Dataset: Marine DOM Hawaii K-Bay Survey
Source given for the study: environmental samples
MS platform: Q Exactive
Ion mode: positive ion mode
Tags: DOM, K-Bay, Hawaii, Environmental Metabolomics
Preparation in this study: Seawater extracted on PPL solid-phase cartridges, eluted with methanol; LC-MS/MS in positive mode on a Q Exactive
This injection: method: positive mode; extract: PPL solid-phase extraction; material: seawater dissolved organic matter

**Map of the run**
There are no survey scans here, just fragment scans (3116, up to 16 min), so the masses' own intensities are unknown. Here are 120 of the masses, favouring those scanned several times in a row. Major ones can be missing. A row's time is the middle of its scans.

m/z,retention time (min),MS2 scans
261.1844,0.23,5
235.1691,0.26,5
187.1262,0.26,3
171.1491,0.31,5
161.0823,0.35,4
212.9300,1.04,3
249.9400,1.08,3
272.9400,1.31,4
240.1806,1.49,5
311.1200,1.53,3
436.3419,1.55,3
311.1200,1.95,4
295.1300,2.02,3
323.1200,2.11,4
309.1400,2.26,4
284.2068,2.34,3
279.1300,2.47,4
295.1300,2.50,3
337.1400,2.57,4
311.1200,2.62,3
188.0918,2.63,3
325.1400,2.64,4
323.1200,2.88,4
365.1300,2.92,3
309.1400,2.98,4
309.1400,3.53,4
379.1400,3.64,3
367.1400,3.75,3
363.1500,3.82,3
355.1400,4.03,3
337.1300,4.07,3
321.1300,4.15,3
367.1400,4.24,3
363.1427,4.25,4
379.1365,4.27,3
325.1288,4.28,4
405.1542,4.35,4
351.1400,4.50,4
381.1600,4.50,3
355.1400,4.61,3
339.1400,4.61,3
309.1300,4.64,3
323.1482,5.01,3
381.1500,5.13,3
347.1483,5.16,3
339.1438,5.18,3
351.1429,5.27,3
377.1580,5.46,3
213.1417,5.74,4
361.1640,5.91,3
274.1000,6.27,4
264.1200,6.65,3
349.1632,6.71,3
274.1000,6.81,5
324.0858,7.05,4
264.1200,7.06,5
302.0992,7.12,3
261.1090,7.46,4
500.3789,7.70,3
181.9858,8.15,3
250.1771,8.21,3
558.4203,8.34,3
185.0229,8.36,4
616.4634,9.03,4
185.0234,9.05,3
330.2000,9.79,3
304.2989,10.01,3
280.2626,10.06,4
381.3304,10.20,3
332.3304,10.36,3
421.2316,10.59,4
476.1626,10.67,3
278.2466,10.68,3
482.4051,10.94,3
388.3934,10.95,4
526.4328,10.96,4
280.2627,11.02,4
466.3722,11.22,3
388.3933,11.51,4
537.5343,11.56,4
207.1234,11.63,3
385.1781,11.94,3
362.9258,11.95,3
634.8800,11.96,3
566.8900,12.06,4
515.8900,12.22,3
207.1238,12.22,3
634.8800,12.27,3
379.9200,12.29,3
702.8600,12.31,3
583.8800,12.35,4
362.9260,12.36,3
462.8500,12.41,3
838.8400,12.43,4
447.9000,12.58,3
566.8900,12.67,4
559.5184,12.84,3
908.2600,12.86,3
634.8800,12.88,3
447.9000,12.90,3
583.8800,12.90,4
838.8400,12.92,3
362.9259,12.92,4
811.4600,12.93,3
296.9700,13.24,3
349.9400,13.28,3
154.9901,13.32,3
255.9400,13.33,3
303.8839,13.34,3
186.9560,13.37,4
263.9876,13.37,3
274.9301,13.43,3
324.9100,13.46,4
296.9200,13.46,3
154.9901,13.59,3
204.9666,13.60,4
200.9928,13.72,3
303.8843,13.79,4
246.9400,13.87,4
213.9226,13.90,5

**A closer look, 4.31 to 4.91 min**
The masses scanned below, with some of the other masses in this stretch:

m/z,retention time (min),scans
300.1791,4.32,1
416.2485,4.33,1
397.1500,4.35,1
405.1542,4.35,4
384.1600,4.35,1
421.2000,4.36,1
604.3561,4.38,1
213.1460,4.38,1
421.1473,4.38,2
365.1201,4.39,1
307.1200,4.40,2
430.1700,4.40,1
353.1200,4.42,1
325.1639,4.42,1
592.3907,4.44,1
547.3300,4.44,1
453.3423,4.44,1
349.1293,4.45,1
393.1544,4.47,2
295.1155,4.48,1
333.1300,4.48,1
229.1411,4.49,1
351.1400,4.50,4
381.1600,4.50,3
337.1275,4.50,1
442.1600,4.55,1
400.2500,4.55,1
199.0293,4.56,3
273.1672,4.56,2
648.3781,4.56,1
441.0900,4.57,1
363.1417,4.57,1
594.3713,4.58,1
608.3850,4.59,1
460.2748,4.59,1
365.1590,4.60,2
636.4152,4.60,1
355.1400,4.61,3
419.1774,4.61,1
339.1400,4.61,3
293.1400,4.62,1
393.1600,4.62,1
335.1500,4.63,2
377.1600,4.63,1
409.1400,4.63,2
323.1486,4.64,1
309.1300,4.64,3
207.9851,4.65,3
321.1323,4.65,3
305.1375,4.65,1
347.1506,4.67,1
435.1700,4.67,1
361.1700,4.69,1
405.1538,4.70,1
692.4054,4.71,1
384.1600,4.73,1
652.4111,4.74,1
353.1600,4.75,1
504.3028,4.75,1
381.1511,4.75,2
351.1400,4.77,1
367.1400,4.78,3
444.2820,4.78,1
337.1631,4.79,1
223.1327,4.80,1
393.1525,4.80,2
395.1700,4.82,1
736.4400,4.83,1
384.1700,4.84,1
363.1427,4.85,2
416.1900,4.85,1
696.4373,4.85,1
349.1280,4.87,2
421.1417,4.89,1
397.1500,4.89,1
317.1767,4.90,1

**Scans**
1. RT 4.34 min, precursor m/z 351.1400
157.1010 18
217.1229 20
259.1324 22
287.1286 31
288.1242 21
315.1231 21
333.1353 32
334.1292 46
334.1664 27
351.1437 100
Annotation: By mass alone: 157.1010 C12H13+.

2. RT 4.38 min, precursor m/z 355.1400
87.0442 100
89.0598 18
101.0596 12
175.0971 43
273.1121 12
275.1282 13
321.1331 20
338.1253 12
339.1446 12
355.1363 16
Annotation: Probably not a sample metabolite as such: calcium adduct ion, CaC14H28O6Na+. (p = 0.70)

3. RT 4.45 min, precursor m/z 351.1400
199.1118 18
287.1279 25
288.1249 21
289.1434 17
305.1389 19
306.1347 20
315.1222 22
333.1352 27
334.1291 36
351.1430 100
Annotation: Reads as metal adduct ion. (p = 0.55)

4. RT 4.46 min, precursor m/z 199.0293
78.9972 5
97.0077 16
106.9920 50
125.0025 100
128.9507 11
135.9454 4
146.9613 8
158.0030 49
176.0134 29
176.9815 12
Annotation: Reads as inorganic or metal-containing ion. A better scan would help confirm this. (p = 0.78)

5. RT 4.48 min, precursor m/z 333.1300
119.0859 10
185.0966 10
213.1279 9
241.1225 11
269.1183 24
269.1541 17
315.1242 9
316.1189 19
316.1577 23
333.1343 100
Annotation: By mass alone: 119.0859 C9H11+.

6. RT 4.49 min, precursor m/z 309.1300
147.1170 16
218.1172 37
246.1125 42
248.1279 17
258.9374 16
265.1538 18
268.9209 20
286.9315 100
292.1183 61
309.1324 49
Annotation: Best ion formula, uncertain: C16H21O6+. Some main peaks are unassigned, so the spectrum may be mixed.

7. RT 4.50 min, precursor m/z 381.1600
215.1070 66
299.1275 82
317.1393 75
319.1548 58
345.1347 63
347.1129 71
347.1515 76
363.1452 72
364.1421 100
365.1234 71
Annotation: No confident match or formula.

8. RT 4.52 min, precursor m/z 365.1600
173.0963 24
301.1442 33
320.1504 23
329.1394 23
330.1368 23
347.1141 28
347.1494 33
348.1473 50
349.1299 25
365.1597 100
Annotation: Ion C19H25O7+, likely [M+H]+ of C19H24O7; structure open. (p = 0.76).
Annotated peaks:
365.1597 precursor
349.1299 C18H21O7+
347.1494 C19H23O6+
329.1394 C19H21O5+
301.1442 C18H21O4+
173.0963 C12H13O+

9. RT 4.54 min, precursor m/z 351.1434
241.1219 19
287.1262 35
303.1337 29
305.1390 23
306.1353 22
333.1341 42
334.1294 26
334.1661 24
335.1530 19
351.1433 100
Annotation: Ion C18H23O7+, likely [M+H]+ of C18H22O7; structure open. (p = 0.78).
Annotated peaks:
351.1433 precursor
333.1341 C18H21O6+
305.1390 C17H21O5+
241.1219 C16H17O2+

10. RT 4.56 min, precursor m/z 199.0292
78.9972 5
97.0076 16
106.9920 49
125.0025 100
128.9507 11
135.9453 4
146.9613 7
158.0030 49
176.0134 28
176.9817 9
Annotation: Reads as inorganic or metal-containing ion. A better scan would help confirm this. (p = 0.78)

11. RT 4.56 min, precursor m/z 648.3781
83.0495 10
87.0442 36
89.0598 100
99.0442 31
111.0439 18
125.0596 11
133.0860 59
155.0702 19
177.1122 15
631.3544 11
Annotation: Ion C28H58NO15+, likely [M+NH4]+ of C28H54O15; structure open. (p = 0.96).
Structure candidates for C28H54O15 [M+NH4]+, most likely first:
OCCOCCOCCOCCOCCOCCOC1COC2C(OCCOCCOCCOCCOCCO)COC12 (in silico) 0.14
none of these 0.86
Annotated peaks:
631.3544 C28H55O15+
177.1122 C8H17O4+
155.0702 C8H11O3+
133.0860 C6H13O3+
125.0596 C7H9O2+
111.0439 C6H7O2+
99.0442 C5H7O2+
89.0598 C4H9O2+
87.0442 C4H7O2+
83.0495 C5H7O+

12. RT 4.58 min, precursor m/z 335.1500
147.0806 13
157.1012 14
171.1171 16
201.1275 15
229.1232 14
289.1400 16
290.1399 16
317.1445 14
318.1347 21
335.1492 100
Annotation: Best ion formula, uncertain: C18H23O6+. (p = 0.74).
Annotated peaks:
335.1492 precursor
229.1232 C15H17O2+
201.1275 C14H17O+
171.1171 C13H15+
157.1012 C12H13+
147.0806 C10H11O+

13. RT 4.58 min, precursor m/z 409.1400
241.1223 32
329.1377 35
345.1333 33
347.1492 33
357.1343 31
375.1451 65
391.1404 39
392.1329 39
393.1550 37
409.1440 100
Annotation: Not annotated.

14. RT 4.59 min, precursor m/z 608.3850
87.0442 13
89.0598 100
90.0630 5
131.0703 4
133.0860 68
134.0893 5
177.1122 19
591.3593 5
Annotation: Level 2: HO-PEG13-OH | C26H54O14 | [M+NH4]+ | OCCOCCOCCOCCOCCOCCOCCOCCOCCOCCOCCOCCOCCO.
Annotated peaks:
177.1122 C8H17O4+ (piece *CCOCCOCCOCCO)
133.0860 C6H13O3+ (piece *CCOCCOCCO)
89.0598 C4H9O2+ (piece *CCOCCO)
87.0442 C4H7O2+

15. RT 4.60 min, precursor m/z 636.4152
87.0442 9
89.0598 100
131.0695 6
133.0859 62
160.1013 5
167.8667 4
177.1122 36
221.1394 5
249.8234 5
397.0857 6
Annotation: Ion C28H62NO14+, likely [M+NH4]+ of C28H58O14; structure open. (p = 0.93).
Structure candidates for C28H58O14 [M+NH4]+, most likely first:
CCOCCOCCOCCOCCOCCOCCOCCOCCOCCOCCOCCOCCOCCO 0.19
OCCOCCOCCOCCOCCOCCOCCCCOCCOCCOCCOCCOCCOCCO (in silico) 0.13
none of these 0.68
Annotated peaks:
221.1394 C10H21O5+
177.1122 C8H17O4+
133.0859 C6H13O3+
131.0695 C6H11O3+
89.0598 C4H9O2+
87.0442 C4H7O2+

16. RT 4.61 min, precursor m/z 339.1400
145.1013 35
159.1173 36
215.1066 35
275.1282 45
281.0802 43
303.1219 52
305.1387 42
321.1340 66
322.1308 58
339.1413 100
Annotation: Best ion formula, uncertain: C15H24NaO7+. The call may need more than this one scan.

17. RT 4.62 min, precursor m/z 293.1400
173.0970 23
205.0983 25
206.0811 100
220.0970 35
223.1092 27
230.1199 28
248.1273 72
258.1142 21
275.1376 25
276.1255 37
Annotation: Probably not a sample metabolite as such: calcium adduct ion, CaC13H23N3O2+. (p = 0.50)

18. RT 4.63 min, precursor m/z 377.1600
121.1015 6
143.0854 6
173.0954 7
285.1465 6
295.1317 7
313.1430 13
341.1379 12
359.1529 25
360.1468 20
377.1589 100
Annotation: Best ion formula, uncertain: C20H25O7+. (p = 0.82).
Annotated peaks:
377.1589 precursor
341.1379 C20H21O5+
313.1430 C19H21O4+
295.1317 C19H19O3+
173.0954 C12H13O+
143.0854 C11H11+
121.1015 C9H13+

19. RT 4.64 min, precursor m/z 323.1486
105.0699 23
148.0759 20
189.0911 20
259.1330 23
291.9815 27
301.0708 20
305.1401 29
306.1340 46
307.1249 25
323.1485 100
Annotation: Ion C17H23O6+, likely [M+H]+ of C17H22O6; structure open. (p = 0.71).
Structure candidates for C17H22O6 [M+H]+, most likely first:
Tetraneurin A, C=C1C(=O)OC2C1CCC(COC(C)=O)C1(O)CCC(=O)C21C 0.10
CC(=O)OC1C2CC3(CCC4C(C)C(=O)OC4C3C1C)C(=O)O2 0.05
none of these 0.85
Annotated peaks:
323.1485 precursor
259.1330 C16H19O3+
189.0911 C12H13O2+
105.0699 C8H9+

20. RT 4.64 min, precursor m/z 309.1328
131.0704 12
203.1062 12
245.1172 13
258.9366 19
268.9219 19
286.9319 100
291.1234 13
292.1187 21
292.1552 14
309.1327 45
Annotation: Best ion formula, uncertain: C16H21O6+. A better scan would help confirm this. Some main peaks are unassigned, so the spectrum may be mixed.

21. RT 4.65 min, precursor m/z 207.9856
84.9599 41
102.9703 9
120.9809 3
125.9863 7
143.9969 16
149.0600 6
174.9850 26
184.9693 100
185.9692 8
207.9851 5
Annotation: Reads as inorganic or metal-containing ion. (p = 0.80)

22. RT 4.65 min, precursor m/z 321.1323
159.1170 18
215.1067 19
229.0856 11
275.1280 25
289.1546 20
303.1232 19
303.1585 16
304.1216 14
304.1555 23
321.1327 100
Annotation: Ion C17H21O6+, likely [M+H]+ of C17H20O6; structure open. (p = 0.87).
Annotated peaks:
321.1327 precursor
303.1232 C17H19O5+
275.1280 C16H19O4+
229.0856 C14H13O3+
215.1067 C14H15O2+
159.1170 C12H15+

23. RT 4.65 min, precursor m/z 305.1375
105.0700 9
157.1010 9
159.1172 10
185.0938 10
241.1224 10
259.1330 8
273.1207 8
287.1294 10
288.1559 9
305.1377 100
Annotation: Ion formula C17H21O5+; adduct and structure open. (p = 0.99).
Annotated peaks:
305.1377 precursor
259.1330 C16H19O3+
241.1224 C16H17O2+
159.1172 C12H15+
157.1010 C12H13+
105.0700 C8H9+

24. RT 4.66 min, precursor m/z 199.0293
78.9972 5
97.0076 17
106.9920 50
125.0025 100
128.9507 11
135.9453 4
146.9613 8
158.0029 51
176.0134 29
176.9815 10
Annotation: Reads as inorganic or metal-containing ion. A better scan would help confirm this. (p = 0.78)

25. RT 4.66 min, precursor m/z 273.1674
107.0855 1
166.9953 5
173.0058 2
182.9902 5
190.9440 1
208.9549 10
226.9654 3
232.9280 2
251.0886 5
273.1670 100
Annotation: Ion formula C12H26NaO5+; adduct and structure open. This ion alone may not settle the call.

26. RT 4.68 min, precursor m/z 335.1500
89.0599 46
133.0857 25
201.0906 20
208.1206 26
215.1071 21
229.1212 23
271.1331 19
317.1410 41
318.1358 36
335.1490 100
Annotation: Precursor loses H2O to 317.1410. By mass alone: 89.0599 C4H9O2+. Possible markers: 89.0599 (polyethylene glycol unit).

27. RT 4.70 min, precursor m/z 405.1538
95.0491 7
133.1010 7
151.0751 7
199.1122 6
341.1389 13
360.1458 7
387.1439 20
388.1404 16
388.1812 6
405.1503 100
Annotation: Precursor loses H2O to 387.1439, CH2O2 + H2O to 341.1389. By mass alone: 133.1010 C10H13+.

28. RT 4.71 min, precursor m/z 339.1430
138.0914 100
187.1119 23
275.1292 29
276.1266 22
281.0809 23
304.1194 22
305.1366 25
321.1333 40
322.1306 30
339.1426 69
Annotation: Ion C17H23O7+, likely [M+H]+ of C17H22O7; structure open. (p = 0.91).
Annotated peaks:
339.1426 precursor
321.1333 C17H21O6+
275.1292 C16H19O4+
187.1119 C13H15O+

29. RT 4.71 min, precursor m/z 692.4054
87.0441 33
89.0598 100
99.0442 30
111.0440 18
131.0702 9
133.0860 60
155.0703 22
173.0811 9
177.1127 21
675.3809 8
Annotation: Ion C30H62NO16+, likely [M+NH4]+ of C30H58O16; structure open. (p = 0.97).
Annotated peaks:
675.3809 C30H59O16+
177.1127 C8H17O4+
173.0811 C8H13O4+
155.0703 C8H11O3+
133.0860 C6H13O3+
131.0702 C6H11O3+
111.0440 C6H7O2+
99.0442 C5H7O2+
89.0598 C4H9O2+
87.0441 C4H7O2+

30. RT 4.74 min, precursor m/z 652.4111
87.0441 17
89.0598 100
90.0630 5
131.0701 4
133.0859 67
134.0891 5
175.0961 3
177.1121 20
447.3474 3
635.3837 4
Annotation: Formula C28H58O15, ion [M+NH4]+. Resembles HO-PEG14-OH (OCCOCCOCCOCCOCCOCCOCCOCCOCCOCCOCCOCCOCCOCCO) but not peak for peak; possibly an isomer.
Annotated peaks:
177.1121 C8H17O4+
175.0961 C8H15O4+
133.0859 C6H13O3+
131.0701 C6H11O3+
89.0598 C4H9O2+
87.0441 C4H7O2+

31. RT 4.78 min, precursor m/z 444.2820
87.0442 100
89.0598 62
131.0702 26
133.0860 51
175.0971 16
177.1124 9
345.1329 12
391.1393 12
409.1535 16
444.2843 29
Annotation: Ion C19H42NO10+, likely [M+NH4]+ of C19H38O10; structure open. (p = 0.95).
Annotated peaks:
444.2843 precursor
177.1124 C8H17O4+
175.0971 C8H15O4+
133.0860 C6H13O3+
131.0702 C6H11O3+
89.0598 C4H9O2+
87.0442 C4H7O2+

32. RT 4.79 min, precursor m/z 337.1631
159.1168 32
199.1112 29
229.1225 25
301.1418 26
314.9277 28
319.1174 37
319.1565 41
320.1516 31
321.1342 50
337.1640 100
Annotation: Best ion formula, uncertain: C18H25O6+. (p = 0.82).
Annotated peaks:
337.1640 precursor
321.1342 C17H21O6+
229.1225 C15H17O2+
199.1112 C14H15O+
159.1168 C12H15+

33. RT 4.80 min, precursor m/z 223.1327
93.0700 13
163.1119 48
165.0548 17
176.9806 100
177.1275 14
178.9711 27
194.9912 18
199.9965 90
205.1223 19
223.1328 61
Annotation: Ion C13H19O3+, likely [M+H]+ of C13H18O3; structure open.

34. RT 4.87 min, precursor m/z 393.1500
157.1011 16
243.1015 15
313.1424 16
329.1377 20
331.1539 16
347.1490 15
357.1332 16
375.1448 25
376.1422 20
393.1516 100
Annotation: By mass alone: 157.1011 C12H13+.

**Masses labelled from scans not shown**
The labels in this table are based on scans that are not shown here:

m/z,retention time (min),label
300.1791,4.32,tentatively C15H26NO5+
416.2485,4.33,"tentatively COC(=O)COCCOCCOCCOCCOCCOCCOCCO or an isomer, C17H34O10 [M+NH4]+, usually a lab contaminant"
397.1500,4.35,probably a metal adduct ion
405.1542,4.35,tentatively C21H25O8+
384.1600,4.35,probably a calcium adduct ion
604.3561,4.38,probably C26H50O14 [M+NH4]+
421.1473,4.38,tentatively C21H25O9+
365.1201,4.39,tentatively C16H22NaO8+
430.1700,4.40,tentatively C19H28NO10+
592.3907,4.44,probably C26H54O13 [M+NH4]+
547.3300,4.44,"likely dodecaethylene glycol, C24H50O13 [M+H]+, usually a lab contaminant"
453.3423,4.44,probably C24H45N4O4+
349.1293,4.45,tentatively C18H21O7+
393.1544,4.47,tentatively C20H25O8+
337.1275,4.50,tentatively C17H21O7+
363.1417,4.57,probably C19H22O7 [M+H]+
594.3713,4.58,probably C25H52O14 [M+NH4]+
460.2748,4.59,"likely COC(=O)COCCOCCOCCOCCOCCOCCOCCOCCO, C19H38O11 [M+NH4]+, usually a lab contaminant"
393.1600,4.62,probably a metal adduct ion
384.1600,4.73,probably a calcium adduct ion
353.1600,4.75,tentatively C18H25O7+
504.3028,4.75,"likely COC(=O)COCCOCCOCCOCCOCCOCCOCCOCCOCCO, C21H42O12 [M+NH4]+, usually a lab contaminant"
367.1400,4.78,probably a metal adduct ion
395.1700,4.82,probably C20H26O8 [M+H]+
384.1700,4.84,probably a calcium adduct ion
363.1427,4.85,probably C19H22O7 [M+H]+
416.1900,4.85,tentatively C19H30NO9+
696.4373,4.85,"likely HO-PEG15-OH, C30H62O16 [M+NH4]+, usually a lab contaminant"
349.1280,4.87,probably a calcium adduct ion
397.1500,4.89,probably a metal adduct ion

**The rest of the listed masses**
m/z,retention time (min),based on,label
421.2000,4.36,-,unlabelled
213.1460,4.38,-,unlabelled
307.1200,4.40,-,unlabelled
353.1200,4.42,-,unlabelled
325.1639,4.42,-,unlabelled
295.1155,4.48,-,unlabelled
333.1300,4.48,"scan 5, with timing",probably [M+H-H2O]+ of the molecule that gives 351.1400 (C18H22O7)
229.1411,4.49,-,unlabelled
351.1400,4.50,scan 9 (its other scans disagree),probably C18H22O7 [M+H]+
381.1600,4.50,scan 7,unlabelled
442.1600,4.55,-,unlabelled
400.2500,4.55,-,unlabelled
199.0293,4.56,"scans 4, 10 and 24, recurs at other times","probably an inorganic or metal-containing ion (perhaps background, or a peak's tail)"
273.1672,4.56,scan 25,probably C12H26NaO5+
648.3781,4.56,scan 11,probably C28H54O15 [M+NH4]+
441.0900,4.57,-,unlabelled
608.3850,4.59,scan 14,"putatively HO-PEG13-OH, C26H54O14 [M+NH4]+, usually a lab contaminant"
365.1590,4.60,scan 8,probably C19H24O7 [M+H]+
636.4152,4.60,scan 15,probably C28H58O14 [M+NH4]+
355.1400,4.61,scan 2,probably a calcium adduct ion
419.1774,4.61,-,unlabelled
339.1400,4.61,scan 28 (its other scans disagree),probably C17H22O7 [M+H]+
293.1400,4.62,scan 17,probably a calcium adduct ion
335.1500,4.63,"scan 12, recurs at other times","tentatively C18H23O6+ (perhaps background, or a peak's tail)"
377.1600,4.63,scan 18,tentatively C20H25O7+
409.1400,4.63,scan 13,unlabelled
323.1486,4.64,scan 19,probably C17H22O6 [M+H]+
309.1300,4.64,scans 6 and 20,tentatively C16H21O6+ (the spectrum may be mixed)
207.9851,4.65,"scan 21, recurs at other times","probably an inorganic or metal-containing ion (perhaps background, or a peak's tail)"
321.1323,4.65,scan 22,probably C17H20O6 [M+H]+
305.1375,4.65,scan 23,C17H21O5+
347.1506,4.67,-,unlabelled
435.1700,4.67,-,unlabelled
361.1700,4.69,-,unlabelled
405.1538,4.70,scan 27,unlabelled
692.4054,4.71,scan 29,probably C30H58O16 [M+NH4]+
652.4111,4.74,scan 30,"tentatively HO-PEG14-OH or an isomer, C28H58O15 [M+NH4]+, usually a lab contaminant"
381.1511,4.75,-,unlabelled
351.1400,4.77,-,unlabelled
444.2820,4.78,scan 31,probably C19H38O10 [M+NH4]+
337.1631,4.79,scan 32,tentatively C18H25O6+
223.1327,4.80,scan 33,probably C13H18O3 [M+H]+
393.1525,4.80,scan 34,unlabelled
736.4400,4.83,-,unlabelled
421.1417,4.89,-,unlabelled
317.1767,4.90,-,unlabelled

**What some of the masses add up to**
- At 4.50 min, 2 masses probably come from one molecule, C18H22O7: 351.1400 [M+H]+ and 333.1300 [M+H-H2O]+.